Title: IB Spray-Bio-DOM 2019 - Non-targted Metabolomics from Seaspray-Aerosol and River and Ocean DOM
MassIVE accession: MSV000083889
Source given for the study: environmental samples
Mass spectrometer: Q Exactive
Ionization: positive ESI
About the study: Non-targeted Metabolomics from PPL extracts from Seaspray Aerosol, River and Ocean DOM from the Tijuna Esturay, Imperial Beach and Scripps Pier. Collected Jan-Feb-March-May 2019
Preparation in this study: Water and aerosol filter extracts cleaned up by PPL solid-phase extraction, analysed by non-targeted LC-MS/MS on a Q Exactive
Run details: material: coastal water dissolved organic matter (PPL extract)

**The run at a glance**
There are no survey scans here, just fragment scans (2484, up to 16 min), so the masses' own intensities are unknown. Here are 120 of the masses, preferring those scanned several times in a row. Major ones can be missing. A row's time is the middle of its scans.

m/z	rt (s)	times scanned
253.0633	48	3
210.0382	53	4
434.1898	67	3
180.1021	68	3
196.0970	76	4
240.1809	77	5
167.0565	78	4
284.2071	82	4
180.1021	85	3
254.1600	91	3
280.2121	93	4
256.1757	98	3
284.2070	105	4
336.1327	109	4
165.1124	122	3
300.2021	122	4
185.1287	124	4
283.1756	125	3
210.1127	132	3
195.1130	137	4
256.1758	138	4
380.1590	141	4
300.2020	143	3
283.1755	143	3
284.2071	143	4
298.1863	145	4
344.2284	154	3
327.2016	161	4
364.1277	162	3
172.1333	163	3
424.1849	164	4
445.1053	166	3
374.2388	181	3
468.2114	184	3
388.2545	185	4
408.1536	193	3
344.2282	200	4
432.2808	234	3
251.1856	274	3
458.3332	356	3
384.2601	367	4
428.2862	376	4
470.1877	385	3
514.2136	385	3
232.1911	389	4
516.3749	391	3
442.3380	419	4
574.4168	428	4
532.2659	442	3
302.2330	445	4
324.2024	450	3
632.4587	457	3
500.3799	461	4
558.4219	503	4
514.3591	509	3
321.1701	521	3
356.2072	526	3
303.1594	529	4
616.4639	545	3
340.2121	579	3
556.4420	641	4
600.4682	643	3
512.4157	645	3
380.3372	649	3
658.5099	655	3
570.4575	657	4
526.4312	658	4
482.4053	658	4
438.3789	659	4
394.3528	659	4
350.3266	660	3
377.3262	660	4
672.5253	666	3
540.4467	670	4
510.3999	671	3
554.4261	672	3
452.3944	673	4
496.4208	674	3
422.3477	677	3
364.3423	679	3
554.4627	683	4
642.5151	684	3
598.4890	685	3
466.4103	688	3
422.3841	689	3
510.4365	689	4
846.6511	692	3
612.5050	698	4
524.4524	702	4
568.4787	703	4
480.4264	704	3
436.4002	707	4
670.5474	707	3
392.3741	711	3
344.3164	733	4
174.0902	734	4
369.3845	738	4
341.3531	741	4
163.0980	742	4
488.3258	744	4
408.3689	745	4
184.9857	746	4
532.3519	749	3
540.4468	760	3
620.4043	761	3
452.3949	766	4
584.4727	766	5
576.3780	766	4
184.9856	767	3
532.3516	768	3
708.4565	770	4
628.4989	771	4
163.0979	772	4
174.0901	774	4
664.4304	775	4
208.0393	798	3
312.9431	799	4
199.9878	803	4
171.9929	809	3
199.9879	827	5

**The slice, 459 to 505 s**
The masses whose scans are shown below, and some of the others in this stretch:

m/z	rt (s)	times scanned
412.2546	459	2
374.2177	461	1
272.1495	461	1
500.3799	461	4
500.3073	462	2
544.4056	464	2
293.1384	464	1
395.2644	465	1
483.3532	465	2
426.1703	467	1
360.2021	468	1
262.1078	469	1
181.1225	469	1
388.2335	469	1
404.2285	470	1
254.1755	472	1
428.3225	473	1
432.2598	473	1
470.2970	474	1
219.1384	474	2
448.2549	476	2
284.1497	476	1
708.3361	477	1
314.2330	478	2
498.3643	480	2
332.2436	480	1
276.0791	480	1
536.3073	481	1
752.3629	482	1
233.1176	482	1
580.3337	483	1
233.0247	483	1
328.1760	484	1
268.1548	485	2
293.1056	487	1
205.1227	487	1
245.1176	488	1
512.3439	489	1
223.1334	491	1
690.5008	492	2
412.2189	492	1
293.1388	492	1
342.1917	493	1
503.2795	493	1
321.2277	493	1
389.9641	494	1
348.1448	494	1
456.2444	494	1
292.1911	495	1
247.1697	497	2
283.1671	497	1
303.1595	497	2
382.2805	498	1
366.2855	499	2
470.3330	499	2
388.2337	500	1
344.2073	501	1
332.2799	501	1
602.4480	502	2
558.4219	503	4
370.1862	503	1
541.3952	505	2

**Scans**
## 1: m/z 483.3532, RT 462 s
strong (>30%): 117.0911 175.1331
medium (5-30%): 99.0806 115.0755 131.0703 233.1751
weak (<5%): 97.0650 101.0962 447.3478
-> [M+H]+ of C24H50O9; best candidate, uncertain: PPG (8), CC(O)COC(C)COC(C)COC(C)COC(C)COC(C)COC(C)COC(C)CO. (p = 0.63). Likely class: Organooxygen compounds.
Ranked candidates for C24H50O9 [M+H]+: PPG (8), CC(O)COC(C)COC(C)COC(C)COC(C)COC(C)COC(C)COC(C)CO 0.63; CC(O)COC(C)COC(C)COC(C)COCC(C)OCC(C)OCC(C)OCC(C)O 0.06; OCCCOCCCOCCCOCCCOCCCOCCCOCCCOCCCO 0.06; not listed 0.25
Annotated peaks: 99.0806 = C6H11O+; 115.0755 = C6H11O2+; 117.0911 = C6H13O2+; 131.0703 = C6H11O3+; 175.1331 = C9H19O3+; 233.1751 = C12H25O4+

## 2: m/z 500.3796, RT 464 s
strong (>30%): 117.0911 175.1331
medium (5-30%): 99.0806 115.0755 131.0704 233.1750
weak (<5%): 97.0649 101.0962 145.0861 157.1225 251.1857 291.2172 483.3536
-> Comes out with scan 1, and together they fit one molecule, C24H50O9, as [M+H]+ there and [M+NH4]+ here. Likely PPG (8), CC(O)COC(C)COC(C)COC(C)COC(C)COC(C)COC(C)COC(C)CO (C24H50O9, [M+NH4]+). (p = 0.77). Likely class: Organooxygen compounds.
Ranked candidates for C24H50O9 [M+NH4]+: PPG (8), CC(O)COC(C)COC(C)COC(C)COC(C)COC(C)COC(C)COC(C)CO 0.77; OCCCOCCCOCCCOCCCOCCCOCCCOCCCOCCCO 0.05; CC(O)COC(C)COC(C)COC(C)COCC(C)OCC(C)OCC(C)OCC(C)O 0.04; not listed 0.14
Annotated peaks: 99.0806 = C6H11O+; 101.0962 = C6H13O+; 115.0755 = C6H11O2+; 117.0911 = C6H13O2+; 131.0704 = C6H11O3+; 175.1331 = C9H19O3+; 233.1750 = C12H25O4+; 483.3536 = C24H51O9+ (NH3 lost)

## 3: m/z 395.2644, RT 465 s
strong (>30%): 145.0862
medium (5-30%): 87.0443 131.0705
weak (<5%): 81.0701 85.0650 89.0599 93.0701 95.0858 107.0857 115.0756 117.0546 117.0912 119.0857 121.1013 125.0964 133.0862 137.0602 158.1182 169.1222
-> Best ion formula, uncertain: C19H39O8+. This ion alone may not settle the call. (p = 0.75).
Annotated peaks: 87.0443 = C4H7O2+; 89.0599 = C4H9O2+; 117.0546 = C5H9O3+; 131.0705 = C6H11O3+; 145.0862 = C7H13O3+

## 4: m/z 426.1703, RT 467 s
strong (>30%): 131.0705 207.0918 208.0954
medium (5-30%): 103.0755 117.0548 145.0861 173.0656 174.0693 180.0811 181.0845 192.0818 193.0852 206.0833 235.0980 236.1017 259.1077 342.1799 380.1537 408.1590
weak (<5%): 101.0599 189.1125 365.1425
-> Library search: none. Formula: undetermined. Low-mass fragments fit 145.0861 C7H13O3+, 131.0705 C6H11O3+, 117.0548 C5H9O3+, 103.0755 C5H11O2+.

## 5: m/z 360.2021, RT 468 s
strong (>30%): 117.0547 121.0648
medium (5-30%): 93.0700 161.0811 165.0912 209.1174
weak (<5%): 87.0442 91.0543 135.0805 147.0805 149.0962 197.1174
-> Likely COC(=O)COCCOCCOCCOCCOc1ccccc1 (C17H26O7, [M+NH4]+). (p = 0.72). Likely class: Phenol ethers.
Ranked candidates for C17H26O7 [M+NH4]+: COC(=O)COCCOCCOCCOCCOc1ccccc1 0.72; not listed 0.28
Annotated peaks: 87.0442 = C4H7O2+; 93.0700 = C7H9+; 117.0547 = C5H9O3+ (*CCOCC(=O)OC); 121.0648 = C8H9O+ (*CCOc1ccccc1); 161.0811 = C7H13O4+ (*CCOCCOCC(=O)OC); 165.0912 = C10H13O2+ (*CCOCCOc1ccccc1); 209.1174 = C12H17O3+ (*CCOCCOCCOc1ccccc1)

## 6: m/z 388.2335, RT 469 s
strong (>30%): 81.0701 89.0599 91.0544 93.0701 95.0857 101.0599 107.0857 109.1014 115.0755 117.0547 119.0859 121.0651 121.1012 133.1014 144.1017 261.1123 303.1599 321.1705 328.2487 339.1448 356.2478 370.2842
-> Best ion formula, uncertain: C19H34NO7+. (p = 0.54).
Annotated peaks: 81.0701 = C6H9+; 89.0599 = C4H9O2+; 91.0544 = C7H7+; 93.0701 = C7H9+; 95.0857 = C7H11+; 101.0599 = C5H9O2+; 107.0857 = C8H11+; 109.1014 = C8H13+; 115.0755 = C6H11O2+; 117.0547 = C5H9O3+; 119.0859 = C9H11+; 121.0651 = C8H9O+; 121.1012 = C9H13+; 144.1017 = C7H14NO2+; 303.1599 = C18H23O4+; 321.1705 = C18H25O5+

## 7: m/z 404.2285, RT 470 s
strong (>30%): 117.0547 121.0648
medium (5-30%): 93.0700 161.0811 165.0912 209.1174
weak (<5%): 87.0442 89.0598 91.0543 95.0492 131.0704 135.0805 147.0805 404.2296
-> [M+NH4]+ of C19H30O8; best candidate, uncertain: COC(=O)COCCOCCOCCOCCOCCOc1ccccc1. (p = 0.69). Likely class: Phenol ethers.
Ranked candidates for C19H30O8 [M+NH4]+: COC(=O)COCCOCCOCCOCCOCCOc1ccccc1 0.69; not listed 0.31
Annotated peaks: 87.0442 = C4H7O2+; 93.0700 = C7H9+; 117.0547 = C5H9O3+; 121.0648 = C8H9O+; 161.0811 = C7H13O4+; 165.0912 = C10H13O2+; 209.1174 = C12H17O3+; 404.2296 = C19H34NO8+ precursor

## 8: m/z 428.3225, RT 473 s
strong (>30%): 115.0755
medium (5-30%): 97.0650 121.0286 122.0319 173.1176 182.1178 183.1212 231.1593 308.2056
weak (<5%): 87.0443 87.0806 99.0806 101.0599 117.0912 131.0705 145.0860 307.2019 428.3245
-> Ion C20H46NO8+, likely [M+NH4]+ of C20H42O8; structure open. (p = 0.75).
Annotated peaks: 97.0650 = C6H9O+; 115.0755 = C6H11O2+; 121.0286 = C7H5O2+; 131.0705 = C6H11O3+; 173.1176 = C9H17O3+; 182.1178 = C10H16NO2+; 231.1593 = C12H23O4+; 428.3245 = C20H46NO8+ precursor

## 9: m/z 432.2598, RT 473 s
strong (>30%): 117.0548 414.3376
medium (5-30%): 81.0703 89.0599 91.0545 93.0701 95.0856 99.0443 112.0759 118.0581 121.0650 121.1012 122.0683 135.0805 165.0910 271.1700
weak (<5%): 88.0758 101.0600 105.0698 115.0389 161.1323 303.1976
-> Best ion formula, uncertain: C21H38NO8+. This ion alone may not settle the call. Much of the strong signal is not assigned to this ion.

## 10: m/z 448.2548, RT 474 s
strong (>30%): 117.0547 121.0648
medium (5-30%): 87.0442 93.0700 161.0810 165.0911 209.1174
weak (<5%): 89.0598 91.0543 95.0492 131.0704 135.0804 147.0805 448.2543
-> Likely COC(=O)COCCOCCOCCOCCOCCOCCOc1ccccc1 (C21H34O9, [M+NH4]+). (p = 0.72). Likely class: Phenol ethers.
Ranked candidates for C21H34O9 [M+NH4]+: COC(=O)COCCOCCOCCOCCOCCOCCOc1ccccc1 0.72; not listed 0.28
Annotated peaks: 87.0442 = C4H7O2+; 93.0700 = C7H9+; 117.0547 = C5H9O3+ (*CCOCC(=O)OC); 121.0648 = C8H9O+ (*CCOc1ccccc1); 161.0810 = C7H13O4+ (*CCOCCOCC(=O)OC); 165.0911 = C10H13O2+ (*CCOCCOc1ccccc1); 209.1174 = C12H17O3+ (*CCOCCOCCOc1ccccc1); 448.2543 = C21H38NO9+ precursor

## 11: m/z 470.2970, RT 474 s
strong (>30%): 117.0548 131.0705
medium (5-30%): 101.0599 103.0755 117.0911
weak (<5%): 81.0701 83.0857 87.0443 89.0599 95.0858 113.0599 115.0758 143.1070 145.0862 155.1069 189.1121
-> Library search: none. Tentative formulas, best first: C21H44NO10+ 0.58. If right, neutral C21H40O10, [M+NH4]+. Under C21H44NO10+: assigned product ions: 189.1121 C9H17O4+, 155.1069 C9H15O2+, 145.0862 C7H13O3+, 131.0705 C6H11O3+, 117.0911 C6H13O2+, 117.0548 C5H9O3+, 103.0755 C5H11O2+, 101.0599 C5H9O2+.

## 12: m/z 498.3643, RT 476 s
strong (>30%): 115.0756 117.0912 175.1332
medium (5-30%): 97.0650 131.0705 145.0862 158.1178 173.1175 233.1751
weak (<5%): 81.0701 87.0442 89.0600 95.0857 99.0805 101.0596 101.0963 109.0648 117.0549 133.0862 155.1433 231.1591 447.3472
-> Ion C24H52NO9+, likely [M+NH4]+ of C24H48O9; structure open. (p = 0.75).
Annotated peaks: 87.0442 = C4H7O2+; 89.0600 = C4H9O2+; 97.0650 = C6H9O+; 99.0805 = C6H11O+; 101.0963 = C6H13O+; 115.0756 = C6H11O2+; 117.0912 = C6H13O2+; 131.0705 = C6H11O3+; 145.0862 = C7H13O3+; 155.1433 = C10H19O+; 158.1178 = C8H16NO2+; 173.1175 = C9H17O3+; 175.1332 = C9H19O3+; 231.1591 = C12H23O4+; 233.1751 = C12H25O4+

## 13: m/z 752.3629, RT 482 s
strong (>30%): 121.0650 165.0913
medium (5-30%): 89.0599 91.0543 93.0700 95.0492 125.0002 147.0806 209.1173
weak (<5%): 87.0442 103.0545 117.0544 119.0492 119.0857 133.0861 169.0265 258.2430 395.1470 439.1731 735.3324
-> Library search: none. Tentative formulas, best first: C34H59NO15P+ 0.31. Low-mass fragments fit 165.0913 C10H13O2+, 121.0650 C8H9O+, 95.0492 C6H7O+, 93.0700 C7H9+, 91.0543 C7H7+, 89.0599 C4H9O2+.

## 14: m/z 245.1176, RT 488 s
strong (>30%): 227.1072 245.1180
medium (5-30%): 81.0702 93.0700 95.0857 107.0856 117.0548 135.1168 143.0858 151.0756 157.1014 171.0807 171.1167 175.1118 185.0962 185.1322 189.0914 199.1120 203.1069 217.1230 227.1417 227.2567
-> The ion is C15H17O3+. (p = 1.00).
Annotated peaks: 81.0702 = C6H9+; 93.0700 = C7H9+; 95.0857 = C7H11+; 107.0856 = C8H11+; 117.0548 = C5H9O3+; 143.0858 = C11H11+; 151.0756 = C9H11O2+ (C6H6O lost); 157.1014 = C12H13+ (C3H4O3 lost); 171.0807 = C12H11O+ (C3H6O2 lost); 171.1167 = C13H15+ (C2H2O3 lost); 175.1118 = C12H15O+ (C3H2O2 lost); 185.0962 = C13H13O+ (C2H4O2 lost); 189.0914 = C12H13O2+ (C3H4O lost); 199.1120 = C14H15O+ (CH2O2 lost); 203.1069 = C13H15O2+ (C2H2O lost); 217.1230 = C14H17O2+ (CO lost); 227.1072 = C15H15O2+ (H2O lost); 245.1180 = C15H17O3+ precursor

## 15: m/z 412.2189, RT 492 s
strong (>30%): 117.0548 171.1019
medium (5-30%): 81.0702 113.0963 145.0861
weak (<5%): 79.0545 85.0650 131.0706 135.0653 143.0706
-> Ion C17H34NO10+, likely [M+NH4]+ of C17H30O10; structure open. (p = 0.87).
Annotated peaks: 81.0702 = C6H9+; 113.0963 = C7H13O+; 117.0548 = C5H9O3+; 145.0861 = C7H13O3+; 171.1019 = C9H15O3+

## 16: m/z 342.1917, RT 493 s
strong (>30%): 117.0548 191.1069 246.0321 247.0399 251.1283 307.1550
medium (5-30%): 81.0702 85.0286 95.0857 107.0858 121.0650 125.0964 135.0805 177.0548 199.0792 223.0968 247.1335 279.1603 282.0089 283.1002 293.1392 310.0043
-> Best ion formula, uncertain: C17H28NO6+. (p = 0.81).
Annotated peaks: 81.0702 = C6H9+; 85.0286 = C4H5O2+; 95.0857 = C7H11+; 107.0858 = C8H11+; 117.0548 = C5H9O3+; 121.0650 = C8H9O+; 125.0964 = C8H13O+; 135.0805 = C9H11O+; 177.0548 = C10H9O3+; 191.1069 = C12H15O2+; 223.0968 = C12H15O4+; 247.1335 = C15H19O3+; 251.1283 = C14H19O4+ (C3H9NO2 lost); 279.1603 = C16H23O4+ (CH5NO2 lost); 293.1392 = C16H21O5+; 307.1550 = C17H23O5+ (H2O + NH3 lost)

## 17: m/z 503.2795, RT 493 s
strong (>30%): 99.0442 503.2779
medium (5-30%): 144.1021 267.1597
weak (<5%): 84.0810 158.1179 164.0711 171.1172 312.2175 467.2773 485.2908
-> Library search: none. Tentative formulas, best first: C24H43N2O7S+ 0.12. Low-mass fragments fit 144.1021 C7H14NO2+, 99.0442 C5H7O2+.

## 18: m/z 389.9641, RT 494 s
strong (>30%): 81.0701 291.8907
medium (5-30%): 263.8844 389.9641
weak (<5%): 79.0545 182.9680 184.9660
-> The ion is best explained as C16H10BrClN3O2+.
Annotated peaks: 79.0545 = C6H7+; 389.9641 = C16H10BrClN3O2+ precursor

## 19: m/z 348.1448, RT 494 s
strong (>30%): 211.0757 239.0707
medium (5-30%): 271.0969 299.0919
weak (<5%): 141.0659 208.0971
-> The ion is C18H22NO6+. (p = 1.00).
Annotated peaks: 208.0971 = C11H14NO3+; 211.0757 = C14H11O2+; 239.0707 = C15H11O3+; 271.0969 = C16H15O4+ (C2H7NO2 lost); 299.0919 = C17H15O5+

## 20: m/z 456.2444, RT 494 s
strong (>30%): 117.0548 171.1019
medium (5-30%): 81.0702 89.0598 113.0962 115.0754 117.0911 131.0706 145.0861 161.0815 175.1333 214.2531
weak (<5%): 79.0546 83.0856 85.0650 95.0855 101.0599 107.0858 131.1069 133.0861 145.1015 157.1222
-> Ion C19H38NO11+, likely [M+NH4]+ of C19H34O11; structure open. (p = 0.84).
Annotated peaks: 79.0546 = C6H7+; 81.0702 = C6H9+; 89.0598 = C4H9O2+; 113.0962 = C7H13O+; 115.0754 = C6H11O2+; 117.0548 = C5H9O3+; 117.0911 = C6H13O2+; 131.0706 = C6H11O3+; 145.0861 = C7H13O3+; 161.0815 = C7H13O4+; 171.1019 = C9H15O3+; 175.1333 = C9H19O3+; 214.2531 = C14H32N+

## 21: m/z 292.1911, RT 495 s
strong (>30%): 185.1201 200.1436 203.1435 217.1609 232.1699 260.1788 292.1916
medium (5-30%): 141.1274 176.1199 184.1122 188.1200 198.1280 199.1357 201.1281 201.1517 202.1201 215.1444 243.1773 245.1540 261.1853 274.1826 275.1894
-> The ion is C17H26NO3+. (p = 0.94).
Annotated peaks: 141.1274 = C9H17O+; 185.1201 = C13H15N+•; 188.1200 = C13H16O+•; 198.1280 = C14H16N+; 199.1357 = C14H17N+•; 200.1436 = C14H18N+ (C3H8O3 lost); 201.1281 = C14H17O+ (C3H9NO2 lost); 203.1435 = C14H19O+ (C3H7NO2 lost); 232.1699 = C15H22NO+ (C2H4O2 lost); 245.1540 = C16H21O2+ (CH5NO lost); 292.1916 = C17H26NO3+ precursor

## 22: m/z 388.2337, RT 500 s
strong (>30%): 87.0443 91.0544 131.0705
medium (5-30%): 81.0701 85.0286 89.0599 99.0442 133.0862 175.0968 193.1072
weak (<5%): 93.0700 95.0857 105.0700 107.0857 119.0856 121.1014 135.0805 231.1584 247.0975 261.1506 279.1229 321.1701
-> Ion C19H34NO7+, likely [M+NH4]+ of C19H30O7; structure open. (p = 0.94). Likely class: Benzene and substituted derivatives.
Ranked candidates for C19H30O7 [M+NH4]+: COC(=O)CCOCCOCCOCCOCCOCc1ccccc1 0.37; O=C(O)CCCOCCOCCOCCOCCOCc1ccccc1 (in silico) 0.03; not listed 0.60
Annotated peaks: 81.0701 = C6H9+; 85.0286 = C4H5O2+; 87.0443 = C4H7O2+; 89.0599 = C4H9O2+; 91.0544 = C7H7+; 95.0857 = C7H11+; 99.0442 = C5H7O2+; 131.0705 = C6H11O3+; 175.0968 = C8H15O4+; 193.1072 = C8H17O5+

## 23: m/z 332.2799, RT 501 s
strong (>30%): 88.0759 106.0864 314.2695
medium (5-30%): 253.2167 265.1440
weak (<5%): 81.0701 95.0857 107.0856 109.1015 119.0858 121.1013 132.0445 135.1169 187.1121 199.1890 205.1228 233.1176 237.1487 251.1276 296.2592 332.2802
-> Ion C18H38NO4+, likely [M+H]+ of C18H37NO4; structure open. (p = 0.98). Likely class: Fatty Acyls.
Ranked candidates for C18H37NO4 [M+H]+: O=C(CCCCCCCCCCCCCO)N(CCO)CCO (in silico) 0.07; CCCCCCC(O)CCCCCCC(=O)N(CCO)CCO (in silico) 0.03; not listed 0.90
Annotated peaks: 88.0759 = C4H10NO+; 106.0864 = C4H12NO2+; 253.2167 = C16H29O2+; 314.2695 = C18H36NO3+ (H2O lost); 332.2802 = C18H38NO4+ precursor

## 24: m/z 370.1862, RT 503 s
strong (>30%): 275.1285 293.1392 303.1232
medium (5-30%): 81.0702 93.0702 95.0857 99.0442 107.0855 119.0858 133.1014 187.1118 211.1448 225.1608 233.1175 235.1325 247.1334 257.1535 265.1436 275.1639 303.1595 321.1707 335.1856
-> Ion C18H28NO7+, likely [M+NH4]+ of C18H24O7; structure open. (p = 0.91).
Annotated peaks: 81.0702 = C6H9+; 93.0702 = C7H9+; 95.0857 = C7H11+; 99.0442 = C5H7O2+; 107.0855 = C8H11+; 119.0858 = C9H11+; 187.1118 = C13H15O+; 233.1175 = C14H17O3+; 235.1325 = C14H19O3+; 247.1334 = C15H19O3+; 257.1535 = C17H21O2+; 265.1436 = C15H21O4+; 275.1285 = C16H19O4+; 275.1639 = C17H23O3+ (CH5NO4 lost); 293.1392 = C16H21O5+ (C2H7NO2 lost); 303.1232 = C17H19O5+

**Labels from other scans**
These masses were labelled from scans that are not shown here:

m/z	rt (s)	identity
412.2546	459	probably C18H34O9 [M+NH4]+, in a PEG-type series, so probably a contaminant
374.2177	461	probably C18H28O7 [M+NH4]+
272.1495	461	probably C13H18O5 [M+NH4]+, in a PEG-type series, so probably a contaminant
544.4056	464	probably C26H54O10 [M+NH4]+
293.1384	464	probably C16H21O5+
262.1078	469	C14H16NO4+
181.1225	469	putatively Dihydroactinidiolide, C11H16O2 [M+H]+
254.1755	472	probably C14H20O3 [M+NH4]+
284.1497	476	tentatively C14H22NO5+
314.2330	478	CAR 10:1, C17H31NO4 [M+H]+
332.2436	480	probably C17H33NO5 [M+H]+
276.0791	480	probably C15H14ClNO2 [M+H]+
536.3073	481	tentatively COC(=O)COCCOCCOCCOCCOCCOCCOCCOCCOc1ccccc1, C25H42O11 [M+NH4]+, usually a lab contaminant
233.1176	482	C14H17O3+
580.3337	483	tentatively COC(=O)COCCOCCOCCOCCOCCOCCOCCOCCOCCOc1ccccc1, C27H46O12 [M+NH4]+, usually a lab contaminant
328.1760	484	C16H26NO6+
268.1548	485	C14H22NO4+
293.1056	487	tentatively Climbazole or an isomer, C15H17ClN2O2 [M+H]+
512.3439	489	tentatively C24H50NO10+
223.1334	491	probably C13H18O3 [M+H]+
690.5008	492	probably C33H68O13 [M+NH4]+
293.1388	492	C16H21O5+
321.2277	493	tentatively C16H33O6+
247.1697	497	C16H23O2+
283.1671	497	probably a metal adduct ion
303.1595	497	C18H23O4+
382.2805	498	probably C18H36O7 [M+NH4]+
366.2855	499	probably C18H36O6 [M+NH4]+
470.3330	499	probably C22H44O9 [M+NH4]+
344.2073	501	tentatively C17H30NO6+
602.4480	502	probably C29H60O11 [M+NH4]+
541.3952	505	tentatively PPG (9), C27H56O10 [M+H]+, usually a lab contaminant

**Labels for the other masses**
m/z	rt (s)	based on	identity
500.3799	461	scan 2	likely PPG (8), C24H50O9 [M+NH4]+, usually a lab contaminant
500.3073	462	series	probably a PEG-type polymer or detergent, one of a series with steps of C2H4O
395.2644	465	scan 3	tentatively C19H39O8+
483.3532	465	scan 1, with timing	probably [M+H]+ of the molecule that gives 500.3799 (likely PPG (8)), usually a lab contaminant
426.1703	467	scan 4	not assigned
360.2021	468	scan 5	likely COC(=O)COCCOCCOCCOCCOc1ccccc1, C17H26O7 [M+NH4]+, usually a lab contaminant
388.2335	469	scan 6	tentatively C19H34NO7+
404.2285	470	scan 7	tentatively COC(=O)COCCOCCOCCOCCOCCOc1ccccc1, C19H30O8 [M+NH4]+, usually a lab contaminant
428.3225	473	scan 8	probably C20H42O8 [M+NH4]+
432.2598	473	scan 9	tentatively C21H38NO8+ (the spectrum may be mixed)
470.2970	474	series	probably a PEG-type polymer or detergent, one of a series with steps of C2H4O
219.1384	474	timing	probably [M+H-H2O]+ of the molecule that gives 254.1755 (C14H20O3)
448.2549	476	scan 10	likely COC(=O)COCCOCCOCCOCCOCCOCCOc1ccccc1, C21H34O9 [M+NH4]+, usually a lab contaminant
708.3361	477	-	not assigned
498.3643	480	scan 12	probably C24H48O9 [M+NH4]+
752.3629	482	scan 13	not assigned
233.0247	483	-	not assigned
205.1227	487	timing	probably [M+H-H2O]+ of the molecule that gives 223.1334 (C13H18O3)
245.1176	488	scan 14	C15H17O3+
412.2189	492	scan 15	probably C17H30O10 [M+NH4]+
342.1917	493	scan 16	tentatively C17H28NO6+
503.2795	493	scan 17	not assigned
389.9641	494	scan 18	C16H10BrClN3O2+
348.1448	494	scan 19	C18H22NO6+
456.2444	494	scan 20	probably C19H34O11 [M+NH4]+
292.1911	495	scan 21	C17H26NO3+
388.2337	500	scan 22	probably C19H30O7 [M+NH4]+
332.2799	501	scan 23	probably C18H37NO4 [M+H]+
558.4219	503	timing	probably [M+NH4]+ of the molecule that gives 541.3952 (tentatively PPG (9)), usually a lab contaminant
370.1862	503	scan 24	probably C18H24O7 [M+NH4]+

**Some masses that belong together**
- At 461 s, 2 masses probably come from one molecule, likely PPG (8) (C24H50O9), usually a lab contaminant: 500.3799 [M+NH4]+ and 483.3532 [M+H]+.
- At 472 s, 2 masses probably come from one molecule, C14H20O3: 254.1755 [M+NH4]+ and 219.1384 [M+H-H2O]+.
- At 491 s, 2 masses probably come from one molecule, C13H18O3: 223.1334 [M+H]+ and 205.1227 [M+H-H2O]+.
- At 505 s, 2 masses probably come from one molecule, tentatively PPG (9) (C27H56O10), usually a lab contaminant: 541.3952 [M+H]+ and 558.4219 [M+NH4]+.